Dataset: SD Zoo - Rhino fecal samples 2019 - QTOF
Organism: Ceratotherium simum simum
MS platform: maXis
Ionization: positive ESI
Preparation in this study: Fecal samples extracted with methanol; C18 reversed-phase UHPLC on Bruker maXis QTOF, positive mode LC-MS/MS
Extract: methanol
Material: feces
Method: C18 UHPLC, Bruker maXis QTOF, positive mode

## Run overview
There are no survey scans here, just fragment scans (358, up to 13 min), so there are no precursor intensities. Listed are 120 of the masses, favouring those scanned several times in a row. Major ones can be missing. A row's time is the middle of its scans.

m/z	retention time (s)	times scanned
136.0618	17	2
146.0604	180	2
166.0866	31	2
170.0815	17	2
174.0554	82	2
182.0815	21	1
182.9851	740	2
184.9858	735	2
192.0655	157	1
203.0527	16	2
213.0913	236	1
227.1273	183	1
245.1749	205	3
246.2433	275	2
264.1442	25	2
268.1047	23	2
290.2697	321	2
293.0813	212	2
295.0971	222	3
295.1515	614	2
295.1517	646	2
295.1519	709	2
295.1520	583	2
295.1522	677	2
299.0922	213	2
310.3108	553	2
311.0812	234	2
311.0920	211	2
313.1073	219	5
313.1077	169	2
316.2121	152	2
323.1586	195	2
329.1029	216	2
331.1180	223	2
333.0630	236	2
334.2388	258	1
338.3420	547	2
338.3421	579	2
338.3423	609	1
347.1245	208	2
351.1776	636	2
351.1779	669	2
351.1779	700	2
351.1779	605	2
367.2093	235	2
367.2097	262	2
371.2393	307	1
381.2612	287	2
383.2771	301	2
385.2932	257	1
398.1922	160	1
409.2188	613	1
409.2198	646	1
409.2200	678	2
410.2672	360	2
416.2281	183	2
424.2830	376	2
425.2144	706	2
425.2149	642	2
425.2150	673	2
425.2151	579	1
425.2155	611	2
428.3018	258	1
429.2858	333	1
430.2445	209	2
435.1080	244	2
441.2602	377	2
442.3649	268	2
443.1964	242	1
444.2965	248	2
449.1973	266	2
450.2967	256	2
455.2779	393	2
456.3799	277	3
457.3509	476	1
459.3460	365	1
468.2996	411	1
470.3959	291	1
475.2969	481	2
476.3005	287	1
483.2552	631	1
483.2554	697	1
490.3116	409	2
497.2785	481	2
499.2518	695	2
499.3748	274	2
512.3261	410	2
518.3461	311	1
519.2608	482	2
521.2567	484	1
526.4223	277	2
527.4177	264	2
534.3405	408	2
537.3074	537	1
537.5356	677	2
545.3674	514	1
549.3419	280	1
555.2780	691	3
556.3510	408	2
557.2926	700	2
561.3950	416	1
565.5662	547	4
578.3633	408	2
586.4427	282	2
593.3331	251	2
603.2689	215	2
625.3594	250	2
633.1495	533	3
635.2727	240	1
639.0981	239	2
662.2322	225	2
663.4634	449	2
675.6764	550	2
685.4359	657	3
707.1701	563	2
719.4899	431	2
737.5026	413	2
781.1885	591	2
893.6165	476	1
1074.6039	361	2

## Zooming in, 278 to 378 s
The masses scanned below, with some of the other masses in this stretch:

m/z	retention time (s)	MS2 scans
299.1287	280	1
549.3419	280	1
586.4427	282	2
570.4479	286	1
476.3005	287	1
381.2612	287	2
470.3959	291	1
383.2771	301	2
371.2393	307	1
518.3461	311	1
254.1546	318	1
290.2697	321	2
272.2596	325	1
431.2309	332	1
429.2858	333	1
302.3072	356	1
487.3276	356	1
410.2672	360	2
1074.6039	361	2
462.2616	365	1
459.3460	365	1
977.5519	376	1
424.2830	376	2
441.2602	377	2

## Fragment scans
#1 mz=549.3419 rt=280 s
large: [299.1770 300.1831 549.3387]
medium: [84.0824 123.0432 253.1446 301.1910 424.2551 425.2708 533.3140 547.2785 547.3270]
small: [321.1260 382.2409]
No formula scored well. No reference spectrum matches.

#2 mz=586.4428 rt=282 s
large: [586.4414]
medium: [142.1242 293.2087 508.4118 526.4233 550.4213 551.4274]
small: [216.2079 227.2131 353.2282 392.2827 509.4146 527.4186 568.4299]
Tentative composition C31H60N3O7+.
Peak formulas, by exact mass: m/z 216.2079 C11H26N3O+; m/z 227.2131 C13H27N2O+; m/z 293.2087 C13H29N2O5+; m/z 353.2282 C15H33N2O7+; m/z 508.4118 C29H54N3O4+ (C2H6O3 lost); m/z 526.4233 C29H56N3O5+ (C2H4O2 lost); m/z 550.4213 C31H56N3O5+ (2 H2O lost); m/z 551.4274 C31H57N3O5+•; m/z 586.4414 precursor

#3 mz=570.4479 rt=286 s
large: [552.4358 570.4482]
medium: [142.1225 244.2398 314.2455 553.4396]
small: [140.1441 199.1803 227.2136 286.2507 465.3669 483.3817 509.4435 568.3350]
Tentative composition C31H60N3O6+.
Peak formulas, by exact mass: m/z 140.1441 C9H18N+; m/z 142.1225 C8H16NO+; m/z 199.1803 C11H23N2O+; m/z 483.3817 C27H51N2O5+ (C4H9NO lost); m/z 552.4358 C31H58N3O5+ (H2O lost); m/z 570.4482 precursor

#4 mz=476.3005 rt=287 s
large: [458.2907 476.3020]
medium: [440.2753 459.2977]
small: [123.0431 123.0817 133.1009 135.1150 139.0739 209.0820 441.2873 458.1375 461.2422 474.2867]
C27H42NO6+; most likely C27H41NO6 as [M+H]+. No structure assigned. A better scan would help confirm this.
Peak formulas, by exact mass: m/z 133.1009 C10H13+; m/z 209.0820 C11H13O4+; m/z 458.2907 C27H40NO5+ (H2O lost); m/z 459.2977 C27H41NO5+•; m/z 476.3020 precursor

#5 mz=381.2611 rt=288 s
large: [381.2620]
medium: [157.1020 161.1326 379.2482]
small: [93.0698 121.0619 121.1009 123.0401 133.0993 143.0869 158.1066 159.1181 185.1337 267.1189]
Tentative composition C20H38NaO5+. A better scan would help confirm this.
Peak formulas, by exact mass: m/z 93.0698 C7H9+; m/z 121.0619 C6H10NaO+; m/z 121.1009 C9H13+; m/z 157.1020 C12H13+; m/z 159.1181 C12H15+; m/z 161.1326 C12H17+; m/z 185.1337 C14H17+; m/z 381.2620 precursor

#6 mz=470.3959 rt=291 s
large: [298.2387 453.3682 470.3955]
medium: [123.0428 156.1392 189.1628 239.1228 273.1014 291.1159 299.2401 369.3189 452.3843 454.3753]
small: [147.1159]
Tentative composition C26H52N3O4+.
Peak formulas, by exact mass: m/z 156.1392 C9H18NO+; m/z 298.2387 C17H32NO3+; m/z 452.3843 C26H50N3O3+ (H2O lost); m/z 453.3682 C26H49N2O4+ (NH3 lost); m/z 470.3955 precursor

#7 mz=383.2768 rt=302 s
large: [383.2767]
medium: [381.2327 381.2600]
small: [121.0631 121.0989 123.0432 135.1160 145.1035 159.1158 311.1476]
Tentative composition C20H40NaO5+. A better scan would help confirm this.

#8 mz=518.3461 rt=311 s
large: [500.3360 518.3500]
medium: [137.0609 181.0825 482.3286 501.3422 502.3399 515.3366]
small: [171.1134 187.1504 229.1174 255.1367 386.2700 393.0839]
Tentative composition C30H48NO6+. A better scan would help confirm this.

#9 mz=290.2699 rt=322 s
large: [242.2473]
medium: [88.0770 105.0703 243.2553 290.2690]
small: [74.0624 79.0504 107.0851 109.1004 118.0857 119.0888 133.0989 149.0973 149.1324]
Tentative composition C16H36NO3+.
Peak formulas, by exact mass: m/z 105.0703 C8H9+; m/z 107.0851 C8H11+; m/z 109.1004 C8H13+; m/z 118.0857 C5H12NO2+; m/z 149.1324 C11H17+; m/z 242.2473 C15H32NO+ (CH4O2 lost); m/z 290.2690 precursor
Ranked candidates for C16H36NO3 [M]+: 0.43 dodecyl-hydroxy-bis(2-hydroxyethyl)azanium, CCCCCCCCCCCC[N+](O)(CCO)CCO; 0.57 other

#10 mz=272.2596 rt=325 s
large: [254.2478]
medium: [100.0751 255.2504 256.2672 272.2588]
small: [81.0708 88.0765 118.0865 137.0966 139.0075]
C16H34NO2+; most likely C16H33NO2 as [M+H]+. No structure assigned.
Peak formulas, by exact mass: m/z 81.0708 C6H9+; m/z 88.0765 C4H10NO+; m/z 100.0751 C5H10NO+; m/z 118.0865 C5H12NO2+; m/z 137.0966 C9H13O+; m/z 254.2478 C16H32NO+ (H2O lost); m/z 272.2588 precursor
Ranked candidates for C16H33NO2 [M+H]+: 0.11 CCCCCCCCCCCCN1CCOC(O)C1 (in silico); 0.89 other

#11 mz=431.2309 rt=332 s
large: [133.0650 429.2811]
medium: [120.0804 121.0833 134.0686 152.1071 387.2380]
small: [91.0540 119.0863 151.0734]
By mass alone: 152.1071 C9H14NO+, 120.0804 C8H10N+, 119.0863 C9H11+, 91.0540 C7H7+. No formula scored well. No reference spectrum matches.

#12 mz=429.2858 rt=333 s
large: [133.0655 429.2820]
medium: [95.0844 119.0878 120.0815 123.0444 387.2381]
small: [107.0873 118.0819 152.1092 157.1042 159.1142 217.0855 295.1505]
Precursor loses C3H6 to 387.2381. By mass alone: 120.0815 C8H10N+. No formula scored well. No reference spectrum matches.

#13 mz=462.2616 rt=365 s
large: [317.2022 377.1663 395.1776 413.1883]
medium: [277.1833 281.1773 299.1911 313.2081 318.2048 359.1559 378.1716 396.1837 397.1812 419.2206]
No formula scored well. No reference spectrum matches.

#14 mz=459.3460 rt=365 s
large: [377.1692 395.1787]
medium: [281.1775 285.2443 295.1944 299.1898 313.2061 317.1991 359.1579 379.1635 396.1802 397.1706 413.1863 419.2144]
Tentative composition C29H47O4+. A better scan would help confirm this. Some main peaks are unassigned, so the spectrum may be mixed.

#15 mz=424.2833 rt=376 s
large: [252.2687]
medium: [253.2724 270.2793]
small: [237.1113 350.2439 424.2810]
C20H43NO6P+; most likely C20H42NO6P as [M+H]+. No structure assigned.
Peak formulas, by exact mass: m/z 252.2687 C17H34N+; m/z 270.2793 C17H36NO+; m/z 424.2810 precursor

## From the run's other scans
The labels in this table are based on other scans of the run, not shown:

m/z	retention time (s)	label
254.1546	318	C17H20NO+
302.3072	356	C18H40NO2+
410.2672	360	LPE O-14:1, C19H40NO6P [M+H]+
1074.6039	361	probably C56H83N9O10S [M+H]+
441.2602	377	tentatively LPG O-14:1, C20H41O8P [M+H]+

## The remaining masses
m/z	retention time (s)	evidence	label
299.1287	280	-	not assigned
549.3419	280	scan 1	not assigned
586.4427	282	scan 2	tentatively C31H60N3O7+
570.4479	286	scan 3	tentatively C31H60N3O6+
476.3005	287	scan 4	probably C27H41NO6 [M+H]+
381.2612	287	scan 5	tentatively C20H38NaO5+
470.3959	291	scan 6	tentatively C26H52N3O4+
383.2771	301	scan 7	tentatively C20H40NaO5+
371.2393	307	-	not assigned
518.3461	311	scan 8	tentatively C30H48NO6+
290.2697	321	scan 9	tentatively C16H36NO3+
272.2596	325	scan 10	probably C16H33NO2 [M+H]+
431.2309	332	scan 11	not assigned
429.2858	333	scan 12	not assigned
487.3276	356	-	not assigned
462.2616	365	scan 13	not assigned
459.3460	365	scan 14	tentatively C29H47O4+ (the spectrum may be mixed)
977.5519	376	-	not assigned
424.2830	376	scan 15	probably C20H42NO6P [M+H]+